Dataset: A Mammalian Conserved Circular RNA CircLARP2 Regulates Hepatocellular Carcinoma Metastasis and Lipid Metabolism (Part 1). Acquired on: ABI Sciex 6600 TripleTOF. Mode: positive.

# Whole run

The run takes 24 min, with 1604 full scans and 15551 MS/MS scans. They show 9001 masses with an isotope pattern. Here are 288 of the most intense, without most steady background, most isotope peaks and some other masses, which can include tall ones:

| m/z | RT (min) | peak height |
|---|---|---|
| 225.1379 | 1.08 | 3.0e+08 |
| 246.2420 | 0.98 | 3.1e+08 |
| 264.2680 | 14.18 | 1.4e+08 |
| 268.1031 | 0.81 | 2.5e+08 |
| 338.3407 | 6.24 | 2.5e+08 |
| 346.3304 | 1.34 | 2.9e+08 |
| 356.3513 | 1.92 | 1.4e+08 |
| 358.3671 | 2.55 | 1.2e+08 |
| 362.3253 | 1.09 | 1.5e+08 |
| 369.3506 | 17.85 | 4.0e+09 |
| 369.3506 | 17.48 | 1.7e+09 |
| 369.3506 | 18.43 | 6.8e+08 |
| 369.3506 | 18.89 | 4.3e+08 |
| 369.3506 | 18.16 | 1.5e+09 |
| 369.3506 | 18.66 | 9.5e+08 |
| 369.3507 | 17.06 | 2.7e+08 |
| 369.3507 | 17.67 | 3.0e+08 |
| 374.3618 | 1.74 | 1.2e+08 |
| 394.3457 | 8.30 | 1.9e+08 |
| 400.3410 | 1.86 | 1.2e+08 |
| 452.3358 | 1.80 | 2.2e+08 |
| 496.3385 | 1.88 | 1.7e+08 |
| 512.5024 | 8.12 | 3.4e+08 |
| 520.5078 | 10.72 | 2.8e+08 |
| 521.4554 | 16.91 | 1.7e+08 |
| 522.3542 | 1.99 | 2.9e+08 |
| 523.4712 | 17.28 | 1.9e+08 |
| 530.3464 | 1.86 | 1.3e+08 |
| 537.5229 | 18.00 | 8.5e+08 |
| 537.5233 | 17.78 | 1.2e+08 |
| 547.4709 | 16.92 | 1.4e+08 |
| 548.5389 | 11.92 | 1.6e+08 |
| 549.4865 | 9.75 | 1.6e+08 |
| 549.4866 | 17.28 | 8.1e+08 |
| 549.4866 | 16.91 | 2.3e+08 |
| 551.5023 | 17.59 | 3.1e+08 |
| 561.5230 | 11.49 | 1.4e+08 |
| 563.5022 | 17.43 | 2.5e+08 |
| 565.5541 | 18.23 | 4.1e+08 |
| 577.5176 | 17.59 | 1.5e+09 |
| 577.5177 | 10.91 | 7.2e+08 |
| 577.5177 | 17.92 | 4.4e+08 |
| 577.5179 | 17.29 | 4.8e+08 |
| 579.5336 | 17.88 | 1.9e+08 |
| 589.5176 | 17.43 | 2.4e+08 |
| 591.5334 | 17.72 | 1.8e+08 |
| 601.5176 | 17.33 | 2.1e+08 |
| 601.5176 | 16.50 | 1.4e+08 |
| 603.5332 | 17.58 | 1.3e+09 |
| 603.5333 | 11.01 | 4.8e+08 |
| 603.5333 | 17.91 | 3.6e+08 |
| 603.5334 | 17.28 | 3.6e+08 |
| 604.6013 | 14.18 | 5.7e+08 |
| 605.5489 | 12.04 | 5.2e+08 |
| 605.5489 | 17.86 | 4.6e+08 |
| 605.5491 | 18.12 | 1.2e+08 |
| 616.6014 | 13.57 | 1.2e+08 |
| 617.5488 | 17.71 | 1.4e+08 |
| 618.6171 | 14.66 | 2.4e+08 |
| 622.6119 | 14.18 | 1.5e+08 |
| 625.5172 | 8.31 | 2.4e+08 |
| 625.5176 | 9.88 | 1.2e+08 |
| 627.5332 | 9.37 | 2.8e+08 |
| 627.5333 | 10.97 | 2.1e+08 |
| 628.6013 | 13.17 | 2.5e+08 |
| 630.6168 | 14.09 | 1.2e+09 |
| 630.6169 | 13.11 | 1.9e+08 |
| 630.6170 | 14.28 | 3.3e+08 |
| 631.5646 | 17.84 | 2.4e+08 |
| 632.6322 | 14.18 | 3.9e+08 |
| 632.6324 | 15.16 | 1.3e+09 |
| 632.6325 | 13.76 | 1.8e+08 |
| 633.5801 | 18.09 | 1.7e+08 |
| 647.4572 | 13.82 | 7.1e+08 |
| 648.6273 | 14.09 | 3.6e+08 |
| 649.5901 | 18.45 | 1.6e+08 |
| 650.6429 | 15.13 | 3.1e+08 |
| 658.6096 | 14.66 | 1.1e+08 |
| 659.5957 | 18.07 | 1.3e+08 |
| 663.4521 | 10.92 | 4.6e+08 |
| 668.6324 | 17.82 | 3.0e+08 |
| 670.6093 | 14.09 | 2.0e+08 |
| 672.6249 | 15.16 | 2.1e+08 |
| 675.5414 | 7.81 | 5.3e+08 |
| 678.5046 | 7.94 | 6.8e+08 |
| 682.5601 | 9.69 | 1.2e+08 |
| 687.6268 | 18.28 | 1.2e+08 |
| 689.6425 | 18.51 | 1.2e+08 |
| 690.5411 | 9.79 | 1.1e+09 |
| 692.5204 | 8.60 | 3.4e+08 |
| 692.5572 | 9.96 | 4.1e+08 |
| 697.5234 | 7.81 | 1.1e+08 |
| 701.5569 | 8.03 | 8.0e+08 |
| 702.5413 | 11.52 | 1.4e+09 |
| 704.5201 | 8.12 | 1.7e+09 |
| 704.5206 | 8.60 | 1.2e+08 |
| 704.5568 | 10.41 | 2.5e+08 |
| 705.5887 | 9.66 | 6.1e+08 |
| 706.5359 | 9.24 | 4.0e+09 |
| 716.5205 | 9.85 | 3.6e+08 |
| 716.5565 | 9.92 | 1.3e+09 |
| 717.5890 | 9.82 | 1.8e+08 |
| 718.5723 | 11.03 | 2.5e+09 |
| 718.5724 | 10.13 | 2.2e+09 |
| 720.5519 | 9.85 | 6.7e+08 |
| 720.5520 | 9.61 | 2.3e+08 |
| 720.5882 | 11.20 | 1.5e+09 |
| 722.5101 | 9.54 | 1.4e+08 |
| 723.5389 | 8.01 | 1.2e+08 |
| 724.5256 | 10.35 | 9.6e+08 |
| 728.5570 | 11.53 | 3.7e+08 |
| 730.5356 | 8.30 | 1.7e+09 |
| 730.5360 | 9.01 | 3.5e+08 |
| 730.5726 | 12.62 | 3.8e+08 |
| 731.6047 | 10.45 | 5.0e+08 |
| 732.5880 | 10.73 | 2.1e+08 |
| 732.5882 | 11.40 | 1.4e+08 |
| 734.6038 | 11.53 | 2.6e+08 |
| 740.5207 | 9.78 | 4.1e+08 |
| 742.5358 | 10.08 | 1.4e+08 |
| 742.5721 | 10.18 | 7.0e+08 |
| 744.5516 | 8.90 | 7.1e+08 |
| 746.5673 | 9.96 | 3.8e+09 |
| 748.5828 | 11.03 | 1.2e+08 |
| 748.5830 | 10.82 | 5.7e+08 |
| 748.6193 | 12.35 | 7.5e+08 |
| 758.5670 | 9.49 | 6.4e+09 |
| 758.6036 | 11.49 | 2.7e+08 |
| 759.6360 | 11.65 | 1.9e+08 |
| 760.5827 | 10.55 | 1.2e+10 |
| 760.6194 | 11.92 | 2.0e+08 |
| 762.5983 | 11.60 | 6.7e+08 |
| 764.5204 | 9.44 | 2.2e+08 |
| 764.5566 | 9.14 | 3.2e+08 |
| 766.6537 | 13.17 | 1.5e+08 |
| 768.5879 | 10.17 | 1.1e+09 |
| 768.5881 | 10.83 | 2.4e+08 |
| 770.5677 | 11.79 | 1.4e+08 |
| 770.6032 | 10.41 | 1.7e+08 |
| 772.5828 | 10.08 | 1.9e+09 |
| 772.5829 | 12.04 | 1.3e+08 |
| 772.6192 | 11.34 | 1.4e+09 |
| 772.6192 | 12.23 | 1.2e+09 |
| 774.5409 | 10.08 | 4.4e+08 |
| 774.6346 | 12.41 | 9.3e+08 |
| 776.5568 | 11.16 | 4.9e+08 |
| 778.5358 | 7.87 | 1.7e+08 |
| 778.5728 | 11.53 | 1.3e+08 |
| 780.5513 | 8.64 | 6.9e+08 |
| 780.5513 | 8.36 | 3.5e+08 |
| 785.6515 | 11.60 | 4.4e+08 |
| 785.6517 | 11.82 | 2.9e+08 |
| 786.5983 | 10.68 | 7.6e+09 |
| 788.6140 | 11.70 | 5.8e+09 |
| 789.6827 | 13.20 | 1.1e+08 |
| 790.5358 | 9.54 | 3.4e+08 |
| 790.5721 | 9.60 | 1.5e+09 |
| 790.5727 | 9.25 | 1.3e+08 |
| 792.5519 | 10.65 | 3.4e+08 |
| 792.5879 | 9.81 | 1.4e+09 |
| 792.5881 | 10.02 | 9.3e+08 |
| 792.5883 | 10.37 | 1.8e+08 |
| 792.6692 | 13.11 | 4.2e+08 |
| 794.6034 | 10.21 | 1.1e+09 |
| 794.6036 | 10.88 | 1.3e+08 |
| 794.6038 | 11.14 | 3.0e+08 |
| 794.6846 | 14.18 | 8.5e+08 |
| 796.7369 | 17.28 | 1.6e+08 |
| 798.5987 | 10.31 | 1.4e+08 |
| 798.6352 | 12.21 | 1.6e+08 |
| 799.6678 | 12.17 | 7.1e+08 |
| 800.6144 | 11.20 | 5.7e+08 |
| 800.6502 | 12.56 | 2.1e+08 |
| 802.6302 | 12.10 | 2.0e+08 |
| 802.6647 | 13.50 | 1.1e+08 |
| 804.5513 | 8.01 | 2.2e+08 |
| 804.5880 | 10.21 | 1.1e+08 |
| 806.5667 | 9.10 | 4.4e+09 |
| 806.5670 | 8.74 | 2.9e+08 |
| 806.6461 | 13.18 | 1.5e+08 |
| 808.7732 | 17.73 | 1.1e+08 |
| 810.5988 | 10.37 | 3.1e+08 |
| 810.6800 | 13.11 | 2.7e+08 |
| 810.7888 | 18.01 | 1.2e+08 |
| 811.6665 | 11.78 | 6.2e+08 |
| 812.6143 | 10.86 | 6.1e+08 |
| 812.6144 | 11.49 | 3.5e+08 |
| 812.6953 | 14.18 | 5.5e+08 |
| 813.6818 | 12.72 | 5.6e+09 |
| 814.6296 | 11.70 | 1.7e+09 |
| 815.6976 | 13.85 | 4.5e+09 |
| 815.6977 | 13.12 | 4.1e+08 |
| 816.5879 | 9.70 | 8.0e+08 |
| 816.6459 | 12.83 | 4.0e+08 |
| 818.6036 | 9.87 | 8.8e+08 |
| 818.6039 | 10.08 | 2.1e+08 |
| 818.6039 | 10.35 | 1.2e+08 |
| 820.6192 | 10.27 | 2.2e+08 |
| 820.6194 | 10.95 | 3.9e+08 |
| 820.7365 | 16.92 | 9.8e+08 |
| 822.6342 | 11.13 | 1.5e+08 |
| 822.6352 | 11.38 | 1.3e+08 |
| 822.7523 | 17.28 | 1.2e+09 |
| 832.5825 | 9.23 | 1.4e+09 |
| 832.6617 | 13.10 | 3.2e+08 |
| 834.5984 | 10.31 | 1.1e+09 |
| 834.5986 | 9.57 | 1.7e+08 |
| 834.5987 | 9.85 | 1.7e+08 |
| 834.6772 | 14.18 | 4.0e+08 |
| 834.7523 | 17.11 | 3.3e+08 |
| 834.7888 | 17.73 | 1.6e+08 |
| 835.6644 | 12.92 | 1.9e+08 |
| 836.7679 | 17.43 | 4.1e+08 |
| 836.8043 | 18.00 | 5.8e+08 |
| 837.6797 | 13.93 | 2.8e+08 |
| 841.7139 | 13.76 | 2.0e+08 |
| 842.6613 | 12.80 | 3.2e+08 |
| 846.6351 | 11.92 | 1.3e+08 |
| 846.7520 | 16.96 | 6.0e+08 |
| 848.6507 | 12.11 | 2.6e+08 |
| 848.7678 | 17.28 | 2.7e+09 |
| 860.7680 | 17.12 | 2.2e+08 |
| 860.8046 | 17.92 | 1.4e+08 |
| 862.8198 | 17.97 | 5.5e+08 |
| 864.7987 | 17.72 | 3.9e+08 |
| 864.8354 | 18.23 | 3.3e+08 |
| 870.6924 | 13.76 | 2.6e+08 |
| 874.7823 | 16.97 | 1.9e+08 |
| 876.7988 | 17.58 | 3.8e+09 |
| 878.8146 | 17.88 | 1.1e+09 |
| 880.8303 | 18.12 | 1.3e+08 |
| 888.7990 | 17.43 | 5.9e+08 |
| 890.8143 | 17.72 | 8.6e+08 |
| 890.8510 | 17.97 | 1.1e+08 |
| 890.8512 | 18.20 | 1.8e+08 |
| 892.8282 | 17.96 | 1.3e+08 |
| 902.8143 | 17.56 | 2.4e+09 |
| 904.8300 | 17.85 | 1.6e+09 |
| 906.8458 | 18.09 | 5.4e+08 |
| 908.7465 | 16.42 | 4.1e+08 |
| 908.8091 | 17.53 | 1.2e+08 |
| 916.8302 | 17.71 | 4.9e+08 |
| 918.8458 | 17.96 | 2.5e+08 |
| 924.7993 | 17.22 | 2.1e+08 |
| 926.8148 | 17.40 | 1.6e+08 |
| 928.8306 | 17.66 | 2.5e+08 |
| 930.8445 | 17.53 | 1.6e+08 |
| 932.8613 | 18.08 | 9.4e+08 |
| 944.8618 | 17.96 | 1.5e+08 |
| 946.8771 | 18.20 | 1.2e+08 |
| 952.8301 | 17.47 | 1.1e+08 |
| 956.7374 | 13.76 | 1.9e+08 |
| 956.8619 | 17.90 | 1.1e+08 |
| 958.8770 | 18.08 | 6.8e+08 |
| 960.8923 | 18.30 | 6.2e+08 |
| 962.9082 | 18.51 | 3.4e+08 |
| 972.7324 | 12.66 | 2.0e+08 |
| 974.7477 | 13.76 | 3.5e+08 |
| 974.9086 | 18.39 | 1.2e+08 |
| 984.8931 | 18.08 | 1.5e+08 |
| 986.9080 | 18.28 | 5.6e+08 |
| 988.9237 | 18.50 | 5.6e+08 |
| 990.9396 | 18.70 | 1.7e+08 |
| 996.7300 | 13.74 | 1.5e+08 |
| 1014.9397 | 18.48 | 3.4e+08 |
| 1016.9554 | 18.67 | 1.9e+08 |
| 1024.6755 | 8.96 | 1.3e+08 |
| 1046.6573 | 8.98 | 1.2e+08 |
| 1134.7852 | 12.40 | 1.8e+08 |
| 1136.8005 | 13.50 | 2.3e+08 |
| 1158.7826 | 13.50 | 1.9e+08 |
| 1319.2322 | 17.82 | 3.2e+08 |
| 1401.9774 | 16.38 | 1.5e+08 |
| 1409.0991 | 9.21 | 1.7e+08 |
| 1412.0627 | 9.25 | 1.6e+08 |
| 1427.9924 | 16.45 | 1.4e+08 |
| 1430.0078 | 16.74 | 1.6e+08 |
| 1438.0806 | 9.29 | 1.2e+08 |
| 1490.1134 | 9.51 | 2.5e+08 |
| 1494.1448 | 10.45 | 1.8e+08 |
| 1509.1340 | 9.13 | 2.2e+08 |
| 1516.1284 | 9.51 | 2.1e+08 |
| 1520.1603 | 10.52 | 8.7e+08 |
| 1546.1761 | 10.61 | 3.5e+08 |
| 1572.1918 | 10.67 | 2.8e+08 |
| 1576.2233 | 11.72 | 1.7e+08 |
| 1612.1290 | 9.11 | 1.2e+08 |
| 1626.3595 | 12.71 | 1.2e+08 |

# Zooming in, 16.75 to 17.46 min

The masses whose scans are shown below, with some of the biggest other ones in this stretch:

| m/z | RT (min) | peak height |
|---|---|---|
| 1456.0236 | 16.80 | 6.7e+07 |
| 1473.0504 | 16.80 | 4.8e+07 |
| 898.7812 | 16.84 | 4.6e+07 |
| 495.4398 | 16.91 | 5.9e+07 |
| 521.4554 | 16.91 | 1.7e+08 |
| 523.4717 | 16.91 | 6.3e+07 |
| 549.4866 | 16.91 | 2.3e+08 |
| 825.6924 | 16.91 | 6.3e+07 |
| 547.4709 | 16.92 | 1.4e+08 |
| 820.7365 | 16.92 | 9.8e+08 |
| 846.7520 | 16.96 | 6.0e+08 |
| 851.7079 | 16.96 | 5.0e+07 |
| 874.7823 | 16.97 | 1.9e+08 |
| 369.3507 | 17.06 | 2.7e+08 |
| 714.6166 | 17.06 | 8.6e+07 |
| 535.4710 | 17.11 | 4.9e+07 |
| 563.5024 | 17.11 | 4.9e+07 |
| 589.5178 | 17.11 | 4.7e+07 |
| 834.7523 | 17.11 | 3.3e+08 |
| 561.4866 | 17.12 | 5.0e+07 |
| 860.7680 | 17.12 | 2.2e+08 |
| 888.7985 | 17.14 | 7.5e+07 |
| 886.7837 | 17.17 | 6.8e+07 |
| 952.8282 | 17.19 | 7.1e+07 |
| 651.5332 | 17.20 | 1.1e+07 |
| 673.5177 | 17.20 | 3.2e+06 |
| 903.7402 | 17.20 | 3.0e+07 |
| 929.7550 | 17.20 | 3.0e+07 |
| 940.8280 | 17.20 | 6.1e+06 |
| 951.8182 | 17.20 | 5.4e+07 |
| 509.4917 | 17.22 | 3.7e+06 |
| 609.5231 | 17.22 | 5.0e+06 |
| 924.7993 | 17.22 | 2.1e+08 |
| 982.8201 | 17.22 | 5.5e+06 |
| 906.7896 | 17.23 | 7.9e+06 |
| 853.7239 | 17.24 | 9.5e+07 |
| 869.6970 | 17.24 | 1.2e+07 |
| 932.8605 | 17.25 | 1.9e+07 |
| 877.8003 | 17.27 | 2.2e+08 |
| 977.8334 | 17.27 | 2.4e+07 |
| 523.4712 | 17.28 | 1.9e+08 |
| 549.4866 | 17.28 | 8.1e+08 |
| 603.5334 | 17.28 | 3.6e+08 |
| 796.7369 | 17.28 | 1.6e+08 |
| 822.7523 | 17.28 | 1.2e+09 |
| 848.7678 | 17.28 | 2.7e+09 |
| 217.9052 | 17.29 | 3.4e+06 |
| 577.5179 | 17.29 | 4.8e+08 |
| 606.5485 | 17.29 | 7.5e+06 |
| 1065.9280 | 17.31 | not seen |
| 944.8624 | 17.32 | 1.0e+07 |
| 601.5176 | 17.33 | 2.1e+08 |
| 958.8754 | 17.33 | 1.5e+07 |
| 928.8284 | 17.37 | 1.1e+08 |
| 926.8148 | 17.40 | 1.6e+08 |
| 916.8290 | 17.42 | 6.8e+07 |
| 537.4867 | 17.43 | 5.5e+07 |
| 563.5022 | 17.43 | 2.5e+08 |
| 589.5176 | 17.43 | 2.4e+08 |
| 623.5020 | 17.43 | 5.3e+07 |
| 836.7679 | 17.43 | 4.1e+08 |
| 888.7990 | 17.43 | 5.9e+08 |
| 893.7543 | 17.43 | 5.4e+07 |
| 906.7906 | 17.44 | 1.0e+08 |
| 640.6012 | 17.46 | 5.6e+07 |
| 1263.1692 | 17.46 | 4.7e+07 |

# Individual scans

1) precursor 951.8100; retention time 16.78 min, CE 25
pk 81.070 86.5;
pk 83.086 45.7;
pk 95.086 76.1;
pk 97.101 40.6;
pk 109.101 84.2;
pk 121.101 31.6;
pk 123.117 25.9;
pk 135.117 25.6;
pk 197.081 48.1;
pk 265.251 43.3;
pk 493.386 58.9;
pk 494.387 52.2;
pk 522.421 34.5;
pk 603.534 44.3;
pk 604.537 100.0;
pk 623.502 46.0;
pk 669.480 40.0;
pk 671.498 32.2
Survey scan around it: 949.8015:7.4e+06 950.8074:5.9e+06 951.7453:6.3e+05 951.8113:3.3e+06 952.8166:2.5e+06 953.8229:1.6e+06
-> Tentative composition C60H107N2O6+. This ion alone may not settle the call.

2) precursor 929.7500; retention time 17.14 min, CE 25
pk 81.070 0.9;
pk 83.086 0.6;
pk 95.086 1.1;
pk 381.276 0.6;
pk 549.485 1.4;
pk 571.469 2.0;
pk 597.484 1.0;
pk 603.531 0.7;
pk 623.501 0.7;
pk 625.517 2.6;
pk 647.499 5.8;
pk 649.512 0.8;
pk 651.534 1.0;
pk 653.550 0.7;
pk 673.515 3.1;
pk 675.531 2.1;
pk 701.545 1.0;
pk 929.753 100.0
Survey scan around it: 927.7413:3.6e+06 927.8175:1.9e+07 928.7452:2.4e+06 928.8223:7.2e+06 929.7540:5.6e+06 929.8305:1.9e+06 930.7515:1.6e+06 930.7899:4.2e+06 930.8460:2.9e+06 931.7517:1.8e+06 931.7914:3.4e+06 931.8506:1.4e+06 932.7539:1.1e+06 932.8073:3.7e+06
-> Fragments: 625.517 C39H70NaO4+, 597.484 C37H66NaO4+, 571.469 C35H64NaO4+, 549.485 C33H66NaO4+, 95.086 C7H11+, 81.070 C6H9+. Tentative composition C59H102NaO6+.

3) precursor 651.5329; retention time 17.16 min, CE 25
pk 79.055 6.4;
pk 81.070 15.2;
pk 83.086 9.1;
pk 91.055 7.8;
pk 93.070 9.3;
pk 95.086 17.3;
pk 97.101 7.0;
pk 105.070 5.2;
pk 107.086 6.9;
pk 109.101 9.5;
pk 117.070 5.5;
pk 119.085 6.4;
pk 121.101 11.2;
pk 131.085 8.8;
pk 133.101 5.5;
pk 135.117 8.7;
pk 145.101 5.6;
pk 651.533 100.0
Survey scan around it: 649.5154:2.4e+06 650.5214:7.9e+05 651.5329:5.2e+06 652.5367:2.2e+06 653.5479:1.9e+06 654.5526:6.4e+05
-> Assigned ions: 121.101 C9H13+, 95.086 C7H11+, 81.070 C6H9+. Likely formula C43H72O5 ([M+H-H2O]+, ion C43H71O4+).

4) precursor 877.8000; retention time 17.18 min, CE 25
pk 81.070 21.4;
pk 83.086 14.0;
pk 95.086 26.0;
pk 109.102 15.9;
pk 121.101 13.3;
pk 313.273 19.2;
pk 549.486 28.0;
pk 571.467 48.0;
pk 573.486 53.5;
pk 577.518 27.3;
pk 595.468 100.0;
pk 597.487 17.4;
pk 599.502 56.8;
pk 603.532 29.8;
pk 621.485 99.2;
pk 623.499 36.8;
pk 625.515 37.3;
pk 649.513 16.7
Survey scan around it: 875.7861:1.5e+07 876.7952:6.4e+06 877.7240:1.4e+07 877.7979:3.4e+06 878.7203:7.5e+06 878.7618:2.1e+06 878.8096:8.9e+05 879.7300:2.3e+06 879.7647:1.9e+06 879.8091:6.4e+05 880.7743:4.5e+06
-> By mass alone: 121.101 C9H13+, 109.102 C8H13+, 95.086 C7H11+, 83.086 C6H11+, 81.070 C6H9+. The spectrum may be mixed.

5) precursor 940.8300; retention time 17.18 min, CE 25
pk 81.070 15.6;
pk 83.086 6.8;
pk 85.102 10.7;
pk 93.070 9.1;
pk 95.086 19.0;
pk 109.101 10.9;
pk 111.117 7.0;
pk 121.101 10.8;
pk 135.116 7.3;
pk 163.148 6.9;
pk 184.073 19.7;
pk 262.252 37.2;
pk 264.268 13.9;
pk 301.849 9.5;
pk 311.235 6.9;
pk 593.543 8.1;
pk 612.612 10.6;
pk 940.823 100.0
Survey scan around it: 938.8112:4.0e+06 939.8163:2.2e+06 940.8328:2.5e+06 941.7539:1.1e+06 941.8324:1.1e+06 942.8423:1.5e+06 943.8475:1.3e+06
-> By mass alone: 121.101 C9H13+, 109.101 C8H13+, 95.086 C7H11+, 85.102 C6H13+, 81.070 C6H9+.

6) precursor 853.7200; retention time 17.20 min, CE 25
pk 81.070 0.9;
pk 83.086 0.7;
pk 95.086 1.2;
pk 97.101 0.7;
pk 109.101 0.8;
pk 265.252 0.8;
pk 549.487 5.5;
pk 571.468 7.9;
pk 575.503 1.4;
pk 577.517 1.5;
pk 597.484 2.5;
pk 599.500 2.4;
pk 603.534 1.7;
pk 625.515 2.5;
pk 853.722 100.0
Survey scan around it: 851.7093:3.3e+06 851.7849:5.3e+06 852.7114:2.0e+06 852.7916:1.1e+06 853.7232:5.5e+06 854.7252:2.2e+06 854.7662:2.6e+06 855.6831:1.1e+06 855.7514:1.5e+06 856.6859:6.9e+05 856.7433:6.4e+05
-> Fragments: 625.515 C39H70NaO4+, 599.500 C37H68NaO4+, 597.484 C37H66NaO4+, 577.517 C35H70NaO4+. Composition C53H98NaO6+; not identified further.

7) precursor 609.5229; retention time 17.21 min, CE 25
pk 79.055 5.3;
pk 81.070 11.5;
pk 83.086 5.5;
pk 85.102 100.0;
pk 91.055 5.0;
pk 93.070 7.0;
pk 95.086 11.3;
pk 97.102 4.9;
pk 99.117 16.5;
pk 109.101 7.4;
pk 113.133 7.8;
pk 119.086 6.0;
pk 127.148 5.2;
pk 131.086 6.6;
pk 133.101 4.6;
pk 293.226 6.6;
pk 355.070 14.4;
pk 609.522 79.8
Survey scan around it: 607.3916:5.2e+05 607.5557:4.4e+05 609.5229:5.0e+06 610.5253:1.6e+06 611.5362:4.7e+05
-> Tentative composition C41H69O3+. This ion alone may not settle the call.

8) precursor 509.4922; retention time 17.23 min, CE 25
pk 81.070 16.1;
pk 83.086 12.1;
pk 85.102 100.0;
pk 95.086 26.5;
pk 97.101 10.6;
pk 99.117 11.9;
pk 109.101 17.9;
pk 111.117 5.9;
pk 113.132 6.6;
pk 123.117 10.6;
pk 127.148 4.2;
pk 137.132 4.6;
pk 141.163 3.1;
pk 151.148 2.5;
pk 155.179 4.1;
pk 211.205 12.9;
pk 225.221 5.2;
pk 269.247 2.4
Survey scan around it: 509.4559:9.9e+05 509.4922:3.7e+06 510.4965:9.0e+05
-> Fragments: 95.086 C7H11+, 85.102 C6H13+. Tentative composition C33H65O3+.

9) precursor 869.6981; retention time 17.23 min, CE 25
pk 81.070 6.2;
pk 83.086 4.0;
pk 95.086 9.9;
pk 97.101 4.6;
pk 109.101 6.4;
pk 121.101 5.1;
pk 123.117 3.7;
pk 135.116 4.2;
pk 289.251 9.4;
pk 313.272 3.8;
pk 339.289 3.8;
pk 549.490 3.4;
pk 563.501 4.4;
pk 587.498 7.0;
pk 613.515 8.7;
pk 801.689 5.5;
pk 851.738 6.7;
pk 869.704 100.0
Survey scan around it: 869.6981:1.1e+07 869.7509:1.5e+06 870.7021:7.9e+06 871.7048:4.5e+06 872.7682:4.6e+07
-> Appears at about the same time as scan 6, and together they fit one molecule, C53H98O6, as [M+Na]+ there and [M+K]+ here. That would make the ion C53H98KO6+.

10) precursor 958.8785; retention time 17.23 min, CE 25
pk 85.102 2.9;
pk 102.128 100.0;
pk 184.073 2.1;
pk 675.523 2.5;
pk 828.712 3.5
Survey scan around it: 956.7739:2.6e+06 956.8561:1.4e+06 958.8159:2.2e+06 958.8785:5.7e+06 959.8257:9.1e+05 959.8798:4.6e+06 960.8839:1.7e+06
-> Tentative composition C61H116NO6+.

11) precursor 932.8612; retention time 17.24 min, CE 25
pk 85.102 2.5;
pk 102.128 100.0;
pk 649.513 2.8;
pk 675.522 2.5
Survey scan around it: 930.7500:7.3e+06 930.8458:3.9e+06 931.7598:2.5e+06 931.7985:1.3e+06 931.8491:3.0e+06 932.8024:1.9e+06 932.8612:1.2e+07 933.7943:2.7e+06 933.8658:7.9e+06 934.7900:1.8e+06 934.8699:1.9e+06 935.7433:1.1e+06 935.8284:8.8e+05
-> Tentative composition C59H114NO6+.

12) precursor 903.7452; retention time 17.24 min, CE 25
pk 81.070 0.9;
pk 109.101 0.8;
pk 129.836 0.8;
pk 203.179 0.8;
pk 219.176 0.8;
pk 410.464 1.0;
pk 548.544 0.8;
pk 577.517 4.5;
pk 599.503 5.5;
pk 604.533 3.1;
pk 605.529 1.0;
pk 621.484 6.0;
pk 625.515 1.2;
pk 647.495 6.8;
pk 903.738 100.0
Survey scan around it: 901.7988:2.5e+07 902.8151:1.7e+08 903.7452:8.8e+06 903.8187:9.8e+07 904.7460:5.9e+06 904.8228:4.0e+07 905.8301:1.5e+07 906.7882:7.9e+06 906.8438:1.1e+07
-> By mass alone: 109.101 C8H13+, 81.070 C6H9+. The spectrum may be mixed.

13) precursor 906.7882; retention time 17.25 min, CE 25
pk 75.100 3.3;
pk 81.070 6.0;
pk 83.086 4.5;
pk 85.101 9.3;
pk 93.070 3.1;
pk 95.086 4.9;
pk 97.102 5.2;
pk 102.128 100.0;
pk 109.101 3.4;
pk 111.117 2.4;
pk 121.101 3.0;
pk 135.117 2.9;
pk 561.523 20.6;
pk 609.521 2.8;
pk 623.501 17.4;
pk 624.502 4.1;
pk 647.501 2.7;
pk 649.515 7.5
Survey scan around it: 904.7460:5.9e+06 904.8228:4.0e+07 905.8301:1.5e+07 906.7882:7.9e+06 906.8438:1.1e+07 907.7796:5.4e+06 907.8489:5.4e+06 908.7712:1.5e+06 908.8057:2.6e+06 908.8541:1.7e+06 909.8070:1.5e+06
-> Fragment formulas: 561.523 C37H69O3+, 97.102 C7H13+, 85.101 C6H13+, 81.070 C6H9+. Tentative composition C59H104NO5+. The spectrum may be mixed.

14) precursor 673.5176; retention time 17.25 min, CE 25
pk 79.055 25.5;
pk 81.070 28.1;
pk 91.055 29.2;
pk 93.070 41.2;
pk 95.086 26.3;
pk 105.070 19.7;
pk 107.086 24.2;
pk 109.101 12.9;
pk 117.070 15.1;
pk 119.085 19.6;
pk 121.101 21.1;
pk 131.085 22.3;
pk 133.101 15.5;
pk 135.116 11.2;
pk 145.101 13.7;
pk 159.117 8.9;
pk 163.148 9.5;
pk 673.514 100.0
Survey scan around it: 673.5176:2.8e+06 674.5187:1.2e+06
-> Tentative composition C43H70NaO4+. This ion alone may not settle the call.

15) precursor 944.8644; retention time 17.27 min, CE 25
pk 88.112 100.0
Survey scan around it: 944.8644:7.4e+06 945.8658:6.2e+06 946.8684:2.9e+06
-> Tentative composition C60H114NO6+.

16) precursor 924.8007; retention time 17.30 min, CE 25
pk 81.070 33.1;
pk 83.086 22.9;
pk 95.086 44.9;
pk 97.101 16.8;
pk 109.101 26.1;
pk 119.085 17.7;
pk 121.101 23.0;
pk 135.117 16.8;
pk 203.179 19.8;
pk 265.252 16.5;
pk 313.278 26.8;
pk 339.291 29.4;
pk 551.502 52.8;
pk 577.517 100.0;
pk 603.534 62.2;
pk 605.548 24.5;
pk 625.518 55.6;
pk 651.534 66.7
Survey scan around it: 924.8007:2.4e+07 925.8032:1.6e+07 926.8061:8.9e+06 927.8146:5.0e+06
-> Composition C59H106NO6+; not identified further. Class: Glycerolipids.

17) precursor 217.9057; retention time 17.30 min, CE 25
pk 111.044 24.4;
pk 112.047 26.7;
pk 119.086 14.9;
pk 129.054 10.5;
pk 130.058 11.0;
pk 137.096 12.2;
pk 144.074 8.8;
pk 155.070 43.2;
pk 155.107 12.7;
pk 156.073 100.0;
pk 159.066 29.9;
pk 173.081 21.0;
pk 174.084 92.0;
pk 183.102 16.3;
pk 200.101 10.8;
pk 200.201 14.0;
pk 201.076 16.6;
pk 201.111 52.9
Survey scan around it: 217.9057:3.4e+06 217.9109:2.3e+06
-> Unassigned.

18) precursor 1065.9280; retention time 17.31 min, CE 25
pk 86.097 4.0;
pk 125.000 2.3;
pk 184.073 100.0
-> Assigned ions: 184.073 C5H15NO4P+, 86.097 C5H12N+. [M+H]+ of C64H125N2O7P; a weak lead is CCCCCCCCC=CCCCCCCCCCCCCCC(=O)NC(COP(=O)(O)OCC[N+](C)(C)C)C(C=CCCCCCCCCCCCC)OC(=O)CCCCCCCCCCCCCCCCC or something close to it.

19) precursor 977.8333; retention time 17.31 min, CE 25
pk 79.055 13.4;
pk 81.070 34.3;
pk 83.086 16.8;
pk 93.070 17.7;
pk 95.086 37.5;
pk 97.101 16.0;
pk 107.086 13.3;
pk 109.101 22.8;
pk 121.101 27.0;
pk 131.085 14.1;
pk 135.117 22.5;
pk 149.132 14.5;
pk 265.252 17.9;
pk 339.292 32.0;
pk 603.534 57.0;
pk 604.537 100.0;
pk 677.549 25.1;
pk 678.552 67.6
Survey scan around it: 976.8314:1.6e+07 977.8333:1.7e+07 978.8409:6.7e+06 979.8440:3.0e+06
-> Composition C63H110NO6+; not identified further. Class: Glycerolipids. The selected precursor is its M+1 isotope peak.

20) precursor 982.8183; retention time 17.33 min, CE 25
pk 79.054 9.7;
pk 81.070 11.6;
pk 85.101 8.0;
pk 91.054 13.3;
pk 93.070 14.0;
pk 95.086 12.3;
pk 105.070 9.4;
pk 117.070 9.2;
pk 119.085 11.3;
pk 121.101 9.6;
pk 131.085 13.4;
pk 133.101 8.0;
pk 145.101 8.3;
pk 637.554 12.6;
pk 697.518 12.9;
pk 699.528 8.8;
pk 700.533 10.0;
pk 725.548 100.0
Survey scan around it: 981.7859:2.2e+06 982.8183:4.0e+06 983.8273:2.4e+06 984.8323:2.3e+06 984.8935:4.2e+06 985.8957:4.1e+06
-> Tentative composition C60H113KNO6+. This ion alone may not settle the call.

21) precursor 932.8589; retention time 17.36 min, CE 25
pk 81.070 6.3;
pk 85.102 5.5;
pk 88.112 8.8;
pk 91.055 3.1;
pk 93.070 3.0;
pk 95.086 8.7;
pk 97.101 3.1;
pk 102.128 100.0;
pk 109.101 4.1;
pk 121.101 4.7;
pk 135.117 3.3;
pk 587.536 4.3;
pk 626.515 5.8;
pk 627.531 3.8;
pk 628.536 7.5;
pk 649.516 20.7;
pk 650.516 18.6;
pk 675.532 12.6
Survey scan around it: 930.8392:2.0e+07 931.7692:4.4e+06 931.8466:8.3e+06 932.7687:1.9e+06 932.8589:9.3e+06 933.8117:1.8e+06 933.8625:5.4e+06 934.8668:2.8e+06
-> Tentative composition C59H114NO6+. This scan alone may not settle the call.

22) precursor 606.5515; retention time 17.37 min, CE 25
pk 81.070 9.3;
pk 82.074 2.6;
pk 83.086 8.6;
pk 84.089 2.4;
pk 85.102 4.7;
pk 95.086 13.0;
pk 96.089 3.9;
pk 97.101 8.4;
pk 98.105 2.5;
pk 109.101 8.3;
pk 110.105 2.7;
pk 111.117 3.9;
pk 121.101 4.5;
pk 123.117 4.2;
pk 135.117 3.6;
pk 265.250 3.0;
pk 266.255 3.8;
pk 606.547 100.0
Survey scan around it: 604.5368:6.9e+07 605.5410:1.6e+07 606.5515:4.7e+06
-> By mass alone: 109.101 C8H13+, 97.101 C7H13+, 95.086 C7H11+, 83.086 C6H11+, 81.070 C6H9+.

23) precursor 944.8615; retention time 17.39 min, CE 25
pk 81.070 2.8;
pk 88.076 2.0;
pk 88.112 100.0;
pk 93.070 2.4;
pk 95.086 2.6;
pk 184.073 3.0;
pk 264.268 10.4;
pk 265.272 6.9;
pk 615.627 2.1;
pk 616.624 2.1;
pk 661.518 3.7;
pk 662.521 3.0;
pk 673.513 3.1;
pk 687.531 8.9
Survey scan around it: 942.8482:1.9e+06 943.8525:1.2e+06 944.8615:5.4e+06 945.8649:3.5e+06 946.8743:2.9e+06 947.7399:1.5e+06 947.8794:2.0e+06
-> Tentative composition C60H114NO6+.

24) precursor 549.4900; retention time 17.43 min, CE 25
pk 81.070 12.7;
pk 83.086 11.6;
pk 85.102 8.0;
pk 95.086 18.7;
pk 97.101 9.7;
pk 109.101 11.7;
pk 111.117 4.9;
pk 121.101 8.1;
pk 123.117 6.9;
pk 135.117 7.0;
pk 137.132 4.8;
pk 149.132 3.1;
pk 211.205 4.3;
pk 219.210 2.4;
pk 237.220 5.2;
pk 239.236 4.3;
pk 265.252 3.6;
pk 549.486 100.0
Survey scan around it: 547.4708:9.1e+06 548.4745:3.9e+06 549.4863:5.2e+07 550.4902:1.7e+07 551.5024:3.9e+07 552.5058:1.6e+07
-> By mass alone: 109.101 C8H13+, 97.101 C7H13+, 95.086 C7H11+, 83.086 C6H11+, 81.070 C6H9+.

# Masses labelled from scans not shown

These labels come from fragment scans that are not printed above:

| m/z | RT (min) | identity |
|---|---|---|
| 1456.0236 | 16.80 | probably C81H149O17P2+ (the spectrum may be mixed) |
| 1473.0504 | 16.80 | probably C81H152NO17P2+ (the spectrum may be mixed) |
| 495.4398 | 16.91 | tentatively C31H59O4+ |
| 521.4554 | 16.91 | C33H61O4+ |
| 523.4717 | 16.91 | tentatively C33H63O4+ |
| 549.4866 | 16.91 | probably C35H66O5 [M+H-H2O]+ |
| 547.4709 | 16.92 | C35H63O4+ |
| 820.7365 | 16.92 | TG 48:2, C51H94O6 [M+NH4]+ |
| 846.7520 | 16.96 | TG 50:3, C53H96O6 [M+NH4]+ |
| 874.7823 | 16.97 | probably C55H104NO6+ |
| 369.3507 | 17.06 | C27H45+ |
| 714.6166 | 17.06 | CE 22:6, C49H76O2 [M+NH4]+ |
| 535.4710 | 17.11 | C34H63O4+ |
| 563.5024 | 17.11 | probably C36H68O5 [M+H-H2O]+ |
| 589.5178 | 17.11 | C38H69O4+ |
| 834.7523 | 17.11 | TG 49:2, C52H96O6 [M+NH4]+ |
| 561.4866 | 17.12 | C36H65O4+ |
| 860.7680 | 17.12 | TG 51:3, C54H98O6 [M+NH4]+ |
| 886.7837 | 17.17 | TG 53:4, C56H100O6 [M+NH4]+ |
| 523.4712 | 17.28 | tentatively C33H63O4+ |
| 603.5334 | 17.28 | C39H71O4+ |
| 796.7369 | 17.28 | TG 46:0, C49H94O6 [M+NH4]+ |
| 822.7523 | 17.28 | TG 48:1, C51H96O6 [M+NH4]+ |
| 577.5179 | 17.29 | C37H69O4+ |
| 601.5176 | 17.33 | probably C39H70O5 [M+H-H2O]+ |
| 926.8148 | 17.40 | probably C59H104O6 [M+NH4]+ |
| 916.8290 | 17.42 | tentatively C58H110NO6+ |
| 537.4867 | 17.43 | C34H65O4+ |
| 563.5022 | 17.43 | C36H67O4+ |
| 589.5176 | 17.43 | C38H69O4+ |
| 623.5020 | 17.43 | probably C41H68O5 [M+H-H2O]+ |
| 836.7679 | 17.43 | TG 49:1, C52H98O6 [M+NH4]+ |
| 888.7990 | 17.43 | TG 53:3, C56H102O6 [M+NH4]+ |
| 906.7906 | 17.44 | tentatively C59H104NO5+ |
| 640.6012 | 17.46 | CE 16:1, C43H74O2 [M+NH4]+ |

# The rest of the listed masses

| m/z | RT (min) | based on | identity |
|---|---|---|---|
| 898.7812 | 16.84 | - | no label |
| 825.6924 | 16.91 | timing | probably [M+Na]+ of the molecule that gives 820.7365 (TG 48:2) |
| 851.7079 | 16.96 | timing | probably [M+Na]+ of the molecule that gives 846.7520 (TG 50:3) |
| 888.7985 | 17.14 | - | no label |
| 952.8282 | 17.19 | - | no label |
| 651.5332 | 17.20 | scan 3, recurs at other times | probably C43H72O5 [M+H-H2O]+ (perhaps background, or a peak's tail) |
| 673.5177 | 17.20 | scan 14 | tentatively C43H70NaO4+ |
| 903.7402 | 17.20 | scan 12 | no label |
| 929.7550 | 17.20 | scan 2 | tentatively C59H102NaO6+ |
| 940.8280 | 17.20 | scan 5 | no label |
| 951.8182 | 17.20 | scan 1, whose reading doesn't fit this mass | no label |
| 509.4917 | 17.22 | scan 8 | tentatively C33H65O3+ |
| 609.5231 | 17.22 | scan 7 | tentatively C41H69O3+ |
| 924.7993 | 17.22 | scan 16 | C59H106NO6+ |
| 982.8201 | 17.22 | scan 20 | tentatively C60H113KNO6+ |
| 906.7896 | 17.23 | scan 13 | tentatively C59H104NO5+ (the spectrum may be mixed) |
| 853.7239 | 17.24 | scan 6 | C53H98NaO6+, which with 848.7678 and 869.6970 fits [M+Na]+ of C53H98O6 |
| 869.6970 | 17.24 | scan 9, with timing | probably [M+K]+ of the molecule that gives 853.7239 (C53H98O6) |
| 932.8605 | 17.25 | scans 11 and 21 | tentatively C59H114NO6+ |
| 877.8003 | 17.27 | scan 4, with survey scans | probably an isotope peak of 874.7833 |
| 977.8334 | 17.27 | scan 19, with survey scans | probably an isotope peak of 976.8305 |
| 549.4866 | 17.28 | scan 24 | no label |
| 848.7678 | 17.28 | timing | probably [M+NH4]+ of the molecule that gives 853.7239 (C53H98O6) |
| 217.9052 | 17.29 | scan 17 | no label |
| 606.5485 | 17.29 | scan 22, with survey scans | probably an isotope peak of 603.5334 |
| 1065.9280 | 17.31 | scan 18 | tentatively CCCCCCCCC=CCCCCCCCCCCCCCC(=O)NC(COP(=O)(O)OCC[N+](C)(C)C)C(C=CCCCCCCCCCCCC)OC(=O)CCCCCCCCCCCCCCCCC or an isomer, C64H125N2O7P [M+H]+ (not in the survey scan, so doubtful) |
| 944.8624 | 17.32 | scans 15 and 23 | tentatively C60H114NO6+ |
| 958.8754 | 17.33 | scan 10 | tentatively C61H116NO6+ |
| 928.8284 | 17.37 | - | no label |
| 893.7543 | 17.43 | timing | probably [M+Na]+ of the molecule that gives 888.7990 (TG 53:3) |
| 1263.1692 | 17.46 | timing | probably [2M+NH4]+ of the molecule that gives 640.6012 (CE 16:1) |

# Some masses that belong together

- At 16.92 min, 2 masses probably come from one molecule, TG 48:2 (C51H94O6): 820.7365 [M+NH4]+ and 825.6924 [M+Na]+.
- At 16.96 min, 2 masses probably come from one molecule, TG 50:3 (C53H96O6): 846.7520 [M+NH4]+ and 851.7079 [M+Na]+.
- At 17.24 min, 3 masses probably come from one molecule, C53H98O6: 853.7239 [M+Na]+, 848.7678 [M+NH4]+ and 869.6970 [M+K]+.
- At 17.43 min, 2 masses probably come from one molecule, TG 53:3 (C56H102O6): 888.7990 [M+NH4]+ and 893.7543 [M+Na]+.
- At 17.46 min, 2 masses probably come from one molecule, CE 16:1 (C43H74O2): 640.6012 [M+NH4]+ and 1263.1692 [2M+NH4]+.